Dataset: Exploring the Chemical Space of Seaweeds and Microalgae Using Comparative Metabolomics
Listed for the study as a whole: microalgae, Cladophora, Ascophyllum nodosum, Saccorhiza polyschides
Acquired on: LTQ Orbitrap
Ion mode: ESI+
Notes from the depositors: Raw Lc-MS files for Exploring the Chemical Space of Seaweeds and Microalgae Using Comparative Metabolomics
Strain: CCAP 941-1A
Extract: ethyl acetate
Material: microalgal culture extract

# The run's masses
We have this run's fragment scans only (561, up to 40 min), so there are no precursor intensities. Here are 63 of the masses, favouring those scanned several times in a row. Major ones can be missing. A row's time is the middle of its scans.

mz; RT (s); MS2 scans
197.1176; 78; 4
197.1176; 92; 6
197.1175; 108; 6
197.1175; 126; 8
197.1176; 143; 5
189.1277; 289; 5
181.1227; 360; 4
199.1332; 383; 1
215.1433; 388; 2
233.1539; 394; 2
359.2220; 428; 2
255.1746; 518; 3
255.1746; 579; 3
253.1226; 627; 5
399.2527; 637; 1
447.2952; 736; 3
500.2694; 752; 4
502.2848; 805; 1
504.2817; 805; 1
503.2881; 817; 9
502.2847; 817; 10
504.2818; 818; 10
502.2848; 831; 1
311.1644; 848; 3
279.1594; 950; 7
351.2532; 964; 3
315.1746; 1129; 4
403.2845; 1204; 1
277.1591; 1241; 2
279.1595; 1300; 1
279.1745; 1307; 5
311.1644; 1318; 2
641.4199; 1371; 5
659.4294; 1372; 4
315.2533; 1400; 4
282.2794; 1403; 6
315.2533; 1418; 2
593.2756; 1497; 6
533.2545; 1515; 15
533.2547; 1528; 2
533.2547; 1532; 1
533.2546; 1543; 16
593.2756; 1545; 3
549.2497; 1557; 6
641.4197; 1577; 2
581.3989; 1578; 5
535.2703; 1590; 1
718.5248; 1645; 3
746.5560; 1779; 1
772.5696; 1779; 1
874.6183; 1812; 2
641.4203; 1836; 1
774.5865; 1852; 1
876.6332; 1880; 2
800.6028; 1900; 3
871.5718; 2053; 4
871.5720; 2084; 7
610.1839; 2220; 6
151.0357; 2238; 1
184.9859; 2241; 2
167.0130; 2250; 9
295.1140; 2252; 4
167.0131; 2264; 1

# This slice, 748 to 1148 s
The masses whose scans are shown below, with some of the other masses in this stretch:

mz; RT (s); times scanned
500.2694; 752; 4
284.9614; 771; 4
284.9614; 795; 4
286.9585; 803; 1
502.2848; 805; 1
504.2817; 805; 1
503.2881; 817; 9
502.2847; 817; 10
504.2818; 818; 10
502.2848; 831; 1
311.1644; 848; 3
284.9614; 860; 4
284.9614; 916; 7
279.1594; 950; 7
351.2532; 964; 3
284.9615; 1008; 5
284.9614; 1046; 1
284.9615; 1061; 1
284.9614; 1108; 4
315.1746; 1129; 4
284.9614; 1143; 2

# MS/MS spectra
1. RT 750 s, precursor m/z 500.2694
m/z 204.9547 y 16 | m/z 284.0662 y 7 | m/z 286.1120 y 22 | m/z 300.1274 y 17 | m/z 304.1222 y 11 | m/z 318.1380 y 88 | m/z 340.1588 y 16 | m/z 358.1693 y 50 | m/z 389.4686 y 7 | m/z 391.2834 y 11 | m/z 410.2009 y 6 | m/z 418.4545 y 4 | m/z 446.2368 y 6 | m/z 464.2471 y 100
Mass differences fit 2 H2O to 464.2471. No formula scored well. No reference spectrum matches.

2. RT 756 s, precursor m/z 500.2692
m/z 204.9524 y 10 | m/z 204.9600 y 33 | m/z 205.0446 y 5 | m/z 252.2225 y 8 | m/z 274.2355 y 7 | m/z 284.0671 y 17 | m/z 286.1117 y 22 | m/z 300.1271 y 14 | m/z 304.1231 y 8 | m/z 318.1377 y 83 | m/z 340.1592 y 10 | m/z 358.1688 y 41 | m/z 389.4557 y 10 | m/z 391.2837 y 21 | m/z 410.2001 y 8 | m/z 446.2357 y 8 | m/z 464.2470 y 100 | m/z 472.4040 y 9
Mass differences fit 2 H2O to 464.2470. Candidate ion formulas, none certain: C25H44NO5P2+ 0.17. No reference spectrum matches.

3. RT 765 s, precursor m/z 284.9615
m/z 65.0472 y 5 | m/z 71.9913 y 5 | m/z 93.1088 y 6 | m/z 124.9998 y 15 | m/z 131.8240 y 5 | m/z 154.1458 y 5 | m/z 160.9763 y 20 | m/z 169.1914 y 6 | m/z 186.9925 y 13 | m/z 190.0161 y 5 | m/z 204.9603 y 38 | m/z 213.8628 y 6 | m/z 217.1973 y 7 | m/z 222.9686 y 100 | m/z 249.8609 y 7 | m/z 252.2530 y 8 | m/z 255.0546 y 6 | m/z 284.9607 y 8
[M+H]+ of C6H12Cl3O4P, probably Tris(2-chloroethyl) phosphate, O=P(OCCCl)(OCCCl)OCCCl. This scan alone may not settle the call. Confidence 0.89.
Possible structures for C6H12Cl3O4P [M+H]+ (probability):
- Tris(2-chloroethyl) phosphate, O=P(OCCCl)(OCCCl)OCCCl (0.89)
- other (0.11)

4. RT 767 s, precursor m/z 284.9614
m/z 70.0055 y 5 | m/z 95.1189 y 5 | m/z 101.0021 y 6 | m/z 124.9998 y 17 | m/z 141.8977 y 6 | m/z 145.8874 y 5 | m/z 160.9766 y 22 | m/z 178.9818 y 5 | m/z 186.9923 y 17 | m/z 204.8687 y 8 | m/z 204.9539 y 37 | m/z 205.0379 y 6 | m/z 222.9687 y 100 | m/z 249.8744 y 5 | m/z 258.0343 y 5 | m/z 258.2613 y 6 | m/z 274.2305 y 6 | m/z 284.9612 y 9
[M+H]+ of C6H12Cl3O4P, probably Tris(2-chloroethyl) phosphate, O=P(OCCCl)(OCCCl)OCCCl. This scan alone may not settle the call. Confidence 0.85.
Possible structures for C6H12Cl3O4P [M+H]+ (probability):
- Tris(2-chloroethyl) phosphate, O=P(OCCCl)(OCCCl)OCCCl (0.85)
- other (0.15)

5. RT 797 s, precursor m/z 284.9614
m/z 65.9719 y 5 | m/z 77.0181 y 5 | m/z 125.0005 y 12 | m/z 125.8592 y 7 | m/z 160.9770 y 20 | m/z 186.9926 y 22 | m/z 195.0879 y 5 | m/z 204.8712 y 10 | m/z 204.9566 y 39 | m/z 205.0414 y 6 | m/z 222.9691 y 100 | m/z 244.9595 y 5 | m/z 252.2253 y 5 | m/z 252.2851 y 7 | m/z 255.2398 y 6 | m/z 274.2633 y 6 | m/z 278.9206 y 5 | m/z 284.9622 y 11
The ion is C6H13Cl3O4P+. This scan alone may not settle the call.

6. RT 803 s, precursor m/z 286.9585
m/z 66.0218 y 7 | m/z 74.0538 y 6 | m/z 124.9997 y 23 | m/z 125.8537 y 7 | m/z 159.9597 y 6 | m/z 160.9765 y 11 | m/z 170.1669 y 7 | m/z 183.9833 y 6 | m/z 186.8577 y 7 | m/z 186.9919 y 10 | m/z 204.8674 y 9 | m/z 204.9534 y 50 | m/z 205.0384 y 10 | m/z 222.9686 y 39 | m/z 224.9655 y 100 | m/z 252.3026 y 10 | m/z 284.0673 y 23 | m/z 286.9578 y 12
Likely inorganic or metal-containing ion. Confidence 0.80.

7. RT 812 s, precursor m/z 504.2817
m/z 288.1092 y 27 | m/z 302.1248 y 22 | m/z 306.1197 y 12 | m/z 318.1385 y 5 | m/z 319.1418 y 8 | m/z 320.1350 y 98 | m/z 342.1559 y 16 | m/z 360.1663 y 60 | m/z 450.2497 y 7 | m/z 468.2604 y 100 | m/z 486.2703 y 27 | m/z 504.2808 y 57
Mass differences fit H2O to 486.2703, 2 H2O to 468.2604. No formula scored well. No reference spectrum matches.

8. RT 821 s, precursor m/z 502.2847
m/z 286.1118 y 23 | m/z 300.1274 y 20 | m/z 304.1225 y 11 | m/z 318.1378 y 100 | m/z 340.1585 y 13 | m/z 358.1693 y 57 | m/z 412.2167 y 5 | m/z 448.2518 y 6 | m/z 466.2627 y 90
Mass differences fit 2 H2O to 466.2627. No formula scored well. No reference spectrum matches.

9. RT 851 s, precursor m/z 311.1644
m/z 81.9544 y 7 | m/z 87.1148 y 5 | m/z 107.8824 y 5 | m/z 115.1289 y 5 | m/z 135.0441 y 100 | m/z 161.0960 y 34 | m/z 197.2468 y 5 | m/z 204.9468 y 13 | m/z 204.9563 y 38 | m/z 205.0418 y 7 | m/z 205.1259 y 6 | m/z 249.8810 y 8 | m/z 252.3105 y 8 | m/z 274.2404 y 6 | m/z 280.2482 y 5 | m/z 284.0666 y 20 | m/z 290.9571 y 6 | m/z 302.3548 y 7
[M+H]+ of C20H22O3; a weak lead is Avobenzone, COc1ccc(C(=O)CC(=O)c2ccc(C(C)(C)C)cc2)cc1 or something close to it. Confidence 0.64. Likely class: Linear 1,3-diarylpropanoids.
Peak assignments:
- 135.0441 C8H7O2+
- 161.0960 C11H13O+
Possible structures for C20H22O3 [M+H]+ (probability):
- Avobenzone, COc1ccc(C(=O)CC(=O)c2ccc(C(C)(C)C)cc2)cc1 (0.43)
- other (0.57)

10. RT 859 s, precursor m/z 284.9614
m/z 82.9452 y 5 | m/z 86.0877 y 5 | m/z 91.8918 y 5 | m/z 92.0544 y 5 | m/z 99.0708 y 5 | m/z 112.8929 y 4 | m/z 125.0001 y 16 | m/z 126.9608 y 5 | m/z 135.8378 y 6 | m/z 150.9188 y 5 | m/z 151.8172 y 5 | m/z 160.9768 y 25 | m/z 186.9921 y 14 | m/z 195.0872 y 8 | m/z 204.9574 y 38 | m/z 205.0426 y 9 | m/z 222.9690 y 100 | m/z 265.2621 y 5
Tentatively Tris(2-chloroethyl) phosphate, O=P(OCCCl)(OCCCl)OCCCl (C6H12Cl3O4P, [M+H]+).

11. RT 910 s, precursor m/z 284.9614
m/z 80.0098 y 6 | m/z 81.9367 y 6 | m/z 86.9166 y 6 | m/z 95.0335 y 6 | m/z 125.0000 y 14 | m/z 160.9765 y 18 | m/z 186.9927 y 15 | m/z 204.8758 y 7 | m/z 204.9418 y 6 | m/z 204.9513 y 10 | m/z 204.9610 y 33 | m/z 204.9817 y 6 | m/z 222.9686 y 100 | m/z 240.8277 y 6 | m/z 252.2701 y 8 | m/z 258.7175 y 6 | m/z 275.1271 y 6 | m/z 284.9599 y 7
Tentatively Tris(2-chloroethyl) phosphate, O=P(OCCCl)(OCCCl)OCCCl (C6H12Cl3O4P, [M+H]+). Confidence 0.61.
Possible structures for C6H12Cl3O4P [M+H]+ (probability):
- Tris(2-chloroethyl) phosphate, O=P(OCCCl)(OCCCl)OCCCl (0.61)
- other (0.39)

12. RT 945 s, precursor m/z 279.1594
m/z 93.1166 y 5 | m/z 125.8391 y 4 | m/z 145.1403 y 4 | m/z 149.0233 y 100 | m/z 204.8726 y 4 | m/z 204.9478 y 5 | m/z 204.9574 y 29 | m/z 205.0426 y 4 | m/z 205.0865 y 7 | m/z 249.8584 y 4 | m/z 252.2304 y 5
[M+H]+ of C16H22O4; a weak lead is Dibutyl phthalate, CCCCOC(=O)c1ccccc1C(=O)OCCCC or something close to it. Confidence 0.63. Likely class: Benzene and substituted derivatives.
Peak assignments:
- 149.0233 C8H5O3+
- 205.0865 C12H13O3+ loss of C4H10O
Possible structures for C16H22O4 [M+H]+ (probability):
- Dibutyl phthalate, CCCCOC(=O)c1ccccc1C(=O)OCCCC (0.34)
- Butyl isobutyl phthalate, CCCCOC(=O)c1ccccc1C(=O)OCC(C)C (0.06)
- Diisobutyl phthalate, CC(C)COC(=O)c1ccccc1C(=O)OCC(C)C (0.04)
- other (0.56)

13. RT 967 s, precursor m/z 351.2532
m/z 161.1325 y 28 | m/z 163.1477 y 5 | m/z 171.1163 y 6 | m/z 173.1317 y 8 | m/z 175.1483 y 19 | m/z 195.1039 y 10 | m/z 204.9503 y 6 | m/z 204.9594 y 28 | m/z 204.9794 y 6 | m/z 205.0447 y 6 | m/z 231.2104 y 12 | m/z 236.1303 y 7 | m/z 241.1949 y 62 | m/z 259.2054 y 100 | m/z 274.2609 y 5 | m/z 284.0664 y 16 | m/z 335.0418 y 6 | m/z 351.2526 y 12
The ion is C21H35O4+. Confidence 1.00.
Peak assignments:
- 161.1325 C12H17+
- 163.1477 C12H19+
- 171.1163 C13H15+
- 173.1317 C13H17+
- 175.1483 C13H19+
- 231.2104 C17H27+
- 241.1949 C18H25+
- 259.2054 C18H27O+ loss of C3H8O3
- 351.2526 C21H35O4+ (precursor)

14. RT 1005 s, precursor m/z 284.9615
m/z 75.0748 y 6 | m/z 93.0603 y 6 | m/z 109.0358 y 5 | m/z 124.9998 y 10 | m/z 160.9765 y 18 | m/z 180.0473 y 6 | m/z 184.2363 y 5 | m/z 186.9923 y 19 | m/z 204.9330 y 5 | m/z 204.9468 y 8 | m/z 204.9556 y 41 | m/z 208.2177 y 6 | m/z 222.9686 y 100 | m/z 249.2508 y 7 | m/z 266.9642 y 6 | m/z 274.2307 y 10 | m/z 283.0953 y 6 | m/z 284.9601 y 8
Tentatively Tris(2-chloroethyl) phosphate, O=P(OCCCl)(OCCCl)OCCCl (C6H12Cl3O4P, [M+H]+). This scan alone may not settle the call. Confidence 0.57.
Possible structures for C6H12Cl3O4P [M+H]+ (probability):
- Tris(2-chloroethyl) phosphate, O=P(OCCCl)(OCCCl)OCCCl (0.57)
- other (0.43)

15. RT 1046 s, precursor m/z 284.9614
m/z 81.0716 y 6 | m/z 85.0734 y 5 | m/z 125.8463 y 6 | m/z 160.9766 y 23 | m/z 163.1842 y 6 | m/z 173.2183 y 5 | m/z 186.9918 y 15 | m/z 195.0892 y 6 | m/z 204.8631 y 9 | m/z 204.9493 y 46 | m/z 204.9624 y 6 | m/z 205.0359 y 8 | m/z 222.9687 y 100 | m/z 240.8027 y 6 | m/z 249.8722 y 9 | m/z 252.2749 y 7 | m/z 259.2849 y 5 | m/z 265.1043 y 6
Tentatively Tris(2-chloroethyl) phosphate, O=P(OCCCl)(OCCCl)OCCCl (C6H12Cl3O4P, [M+H]+). Confidence 0.56.
Possible structures for C6H12Cl3O4P [M+H]+ (probability):
- Tris(2-chloroethyl) phosphate, O=P(OCCCl)(OCCCl)OCCCl (0.56)
- other (0.44)

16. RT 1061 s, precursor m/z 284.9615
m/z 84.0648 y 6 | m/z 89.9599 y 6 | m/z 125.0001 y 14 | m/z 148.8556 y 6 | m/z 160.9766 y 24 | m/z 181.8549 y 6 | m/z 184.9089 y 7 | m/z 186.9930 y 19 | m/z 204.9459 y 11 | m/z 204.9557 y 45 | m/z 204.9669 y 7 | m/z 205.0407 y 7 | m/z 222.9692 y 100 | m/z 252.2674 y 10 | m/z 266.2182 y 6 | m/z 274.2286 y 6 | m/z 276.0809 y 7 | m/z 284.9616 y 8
The ion is C6H13Cl3O4P+. This scan alone may not settle the call.

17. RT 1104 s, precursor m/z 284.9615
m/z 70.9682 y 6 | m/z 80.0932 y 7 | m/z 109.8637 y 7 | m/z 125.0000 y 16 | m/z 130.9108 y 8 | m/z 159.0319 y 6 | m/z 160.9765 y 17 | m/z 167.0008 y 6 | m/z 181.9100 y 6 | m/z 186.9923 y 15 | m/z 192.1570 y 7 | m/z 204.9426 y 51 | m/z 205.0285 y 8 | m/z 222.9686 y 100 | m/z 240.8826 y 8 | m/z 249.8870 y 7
[M+H]+ of C6H12Cl3O4P, probably Tris(2-chloroethyl) phosphate, O=P(OCCCl)(OCCCl)OCCCl. This scan alone may not settle the call. Confidence 0.81.
Possible structures for C6H12Cl3O4P [M+H]+ (probability):
- Tris(2-chloroethyl) phosphate, O=P(OCCCl)(OCCCl)OCCCl (0.81)
- other (0.19)

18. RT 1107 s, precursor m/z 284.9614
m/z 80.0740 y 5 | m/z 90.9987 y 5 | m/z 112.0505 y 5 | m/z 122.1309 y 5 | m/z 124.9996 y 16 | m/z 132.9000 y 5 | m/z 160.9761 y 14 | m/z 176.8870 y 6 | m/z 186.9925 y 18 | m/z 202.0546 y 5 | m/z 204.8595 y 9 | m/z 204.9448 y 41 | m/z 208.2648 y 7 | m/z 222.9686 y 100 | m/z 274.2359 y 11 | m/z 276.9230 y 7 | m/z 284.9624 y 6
[M+H]+ of C6H12Cl3O4P, probably Tris(2-chloroethyl) phosphate, O=P(OCCCl)(OCCCl)OCCCl. Confidence 0.87. Likely class: Organic phosphoric acids and derivatives. This scan alone may not settle the call.
Possible structures for C6H12Cl3O4P [M+H]+ (probability):
- Tris(2-chloroethyl) phosphate, O=P(OCCCl)(OCCCl)OCCCl (0.87)
- other (0.13)

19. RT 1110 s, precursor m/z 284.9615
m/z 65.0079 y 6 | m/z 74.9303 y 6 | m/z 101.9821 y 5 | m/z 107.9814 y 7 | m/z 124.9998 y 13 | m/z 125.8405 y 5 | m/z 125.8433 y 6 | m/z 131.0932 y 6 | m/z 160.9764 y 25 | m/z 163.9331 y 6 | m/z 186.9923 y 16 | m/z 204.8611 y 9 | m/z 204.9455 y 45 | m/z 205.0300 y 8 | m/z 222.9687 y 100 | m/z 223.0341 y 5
[M+H]+ of C6H12Cl3O4P, probably Tris(2-chloroethyl) phosphate, O=P(OCCCl)(OCCCl)OCCCl. Confidence 0.81. Likely class: Organic phosphoric acids and derivatives. This scan alone may not settle the call.
Possible structures for C6H12Cl3O4P [M+H]+ (probability):
- Tris(2-chloroethyl) phosphate, O=P(OCCCl)(OCCCl)OCCCl (0.81)
- other (0.19)

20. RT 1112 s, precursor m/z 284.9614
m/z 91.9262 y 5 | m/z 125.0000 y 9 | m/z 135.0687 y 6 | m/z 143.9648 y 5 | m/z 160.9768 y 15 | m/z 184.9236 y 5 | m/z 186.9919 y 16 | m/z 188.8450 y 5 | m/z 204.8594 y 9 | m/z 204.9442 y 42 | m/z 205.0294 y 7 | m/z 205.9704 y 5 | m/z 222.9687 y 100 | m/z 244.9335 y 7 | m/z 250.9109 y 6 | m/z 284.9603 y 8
[M+H]+ of C6H12Cl3O4P, probably Tris(2-chloroethyl) phosphate, O=P(OCCCl)(OCCCl)OCCCl. Confidence 0.81. Likely class: Organic phosphoric acids and derivatives. This scan alone may not settle the call.
Possible structures for C6H12Cl3O4P [M+H]+ (probability):
- Tris(2-chloroethyl) phosphate, O=P(OCCCl)(OCCCl)OCCCl (0.81)
- other (0.19)

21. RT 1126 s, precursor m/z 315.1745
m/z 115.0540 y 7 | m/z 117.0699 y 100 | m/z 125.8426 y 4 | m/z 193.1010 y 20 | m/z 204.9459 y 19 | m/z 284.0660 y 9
Candidate ion formulas, none certain: C23H23O+ 0.68. If C23H23O+: peaks explained: 193.1010 C15H13+, 117.0699 C9H9+, 115.0540 C9H7+. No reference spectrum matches.

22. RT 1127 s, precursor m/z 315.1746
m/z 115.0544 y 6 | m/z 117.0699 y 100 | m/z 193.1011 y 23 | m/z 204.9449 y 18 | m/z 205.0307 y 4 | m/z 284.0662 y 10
Candidate ion formulas, none certain: C23H23O+ 0.79. If C23H23O+: peaks explained: 193.1011 C15H13+, 117.0699 C9H9+, 115.0544 C9H7+. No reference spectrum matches.

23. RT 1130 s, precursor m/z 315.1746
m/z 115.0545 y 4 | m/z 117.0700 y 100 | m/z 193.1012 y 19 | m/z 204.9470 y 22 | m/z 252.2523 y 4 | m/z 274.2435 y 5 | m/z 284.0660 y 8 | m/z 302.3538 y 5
Fragments with one fitting formula: 117.0700 C9H9+. Candidate ion formulas, none certain: C23H23O+ 0.17. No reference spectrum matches.

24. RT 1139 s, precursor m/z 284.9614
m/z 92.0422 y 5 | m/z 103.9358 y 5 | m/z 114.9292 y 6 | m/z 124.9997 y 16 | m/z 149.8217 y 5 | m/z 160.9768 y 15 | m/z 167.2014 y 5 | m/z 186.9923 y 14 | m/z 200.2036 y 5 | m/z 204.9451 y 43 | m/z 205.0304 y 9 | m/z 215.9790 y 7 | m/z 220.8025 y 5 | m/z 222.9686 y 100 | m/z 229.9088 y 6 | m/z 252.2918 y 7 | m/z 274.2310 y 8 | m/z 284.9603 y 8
[M+H]+ of C6H12Cl3O4P, probably Tris(2-chloroethyl) phosphate, O=P(OCCCl)(OCCCl)OCCCl. Confidence 0.78. Likely class: Organic phosphoric acids and derivatives. This scan alone may not settle the call.
Possible structures for C6H12Cl3O4P [M+H]+ (probability):
- Tris(2-chloroethyl) phosphate, O=P(OCCCl)(OCCCl)OCCCl (0.78)
- other (0.22)

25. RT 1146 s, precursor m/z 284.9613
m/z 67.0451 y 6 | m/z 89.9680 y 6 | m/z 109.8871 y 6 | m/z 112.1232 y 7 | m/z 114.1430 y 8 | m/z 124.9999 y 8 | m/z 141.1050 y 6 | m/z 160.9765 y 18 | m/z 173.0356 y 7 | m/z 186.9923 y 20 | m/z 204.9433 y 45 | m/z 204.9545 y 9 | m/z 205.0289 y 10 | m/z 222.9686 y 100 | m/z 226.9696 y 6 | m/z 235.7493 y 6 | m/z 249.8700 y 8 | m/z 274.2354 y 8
[M+H]+ of C6H12Cl3O4P, probably Tris(2-chloroethyl) phosphate, O=P(OCCCl)(OCCCl)OCCCl. Confidence 0.84. Likely class: Organic phosphoric acids and derivatives.
Possible structures for C6H12Cl3O4P [M+H]+ (probability):
- Tris(2-chloroethyl) phosphate, O=P(OCCCl)(OCCCl)OCCCl (0.84)
- other (0.16)

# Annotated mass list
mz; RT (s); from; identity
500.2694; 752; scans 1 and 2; unassigned
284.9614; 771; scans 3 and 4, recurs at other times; likely Tris(2-chloroethyl) phosphate, C6H12Cl3O4P [M+H]+, usually a lab contaminant (perhaps background, or a peak's tail)
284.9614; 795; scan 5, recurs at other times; probably C6H13Cl3O4P+ (perhaps background, or a peak's tail)
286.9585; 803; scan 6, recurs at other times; probably an inorganic or metal-containing ion (perhaps background, or a peak's tail)
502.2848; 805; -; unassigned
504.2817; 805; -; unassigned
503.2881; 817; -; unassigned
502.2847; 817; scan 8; unassigned
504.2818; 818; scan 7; unassigned
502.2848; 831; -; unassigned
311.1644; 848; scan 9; tentatively Avobenzone or an isomer, C20H22O3 [M+H]+
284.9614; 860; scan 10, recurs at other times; tentatively Tris(2-chloroethyl) phosphate, C6H12Cl3O4P [M+H]+, usually a lab contaminant (perhaps background, or a peak's tail)
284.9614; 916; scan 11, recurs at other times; tentatively Tris(2-chloroethyl) phosphate, C6H12Cl3O4P [M+H]+, usually a lab contaminant (perhaps background, or a peak's tail)
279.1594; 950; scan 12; tentatively Dibutyl phthalate or an isomer, C16H22O4 [M+H]+, usually a lab contaminant
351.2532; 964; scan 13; C21H35O4+
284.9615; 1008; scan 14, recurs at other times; tentatively Tris(2-chloroethyl) phosphate, C6H12Cl3O4P [M+H]+, usually a lab contaminant (perhaps background, or a peak's tail)
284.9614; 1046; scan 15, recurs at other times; tentatively Tris(2-chloroethyl) phosphate, C6H12Cl3O4P [M+H]+, usually a lab contaminant (perhaps background, or a peak's tail)
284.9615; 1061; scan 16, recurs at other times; probably C6H13Cl3O4P+ (perhaps background, or a peak's tail)
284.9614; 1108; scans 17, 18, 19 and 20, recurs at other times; likely Tris(2-chloroethyl) phosphate, C6H12Cl3O4P [M+H]+, usually a lab contaminant (perhaps background, or a peak's tail)
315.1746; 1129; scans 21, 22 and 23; unassigned
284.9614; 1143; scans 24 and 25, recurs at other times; likely Tris(2-chloroethyl) phosphate, C6H12Cl3O4P [M+H]+, usually a lab contaminant (perhaps background, or a peak's tail)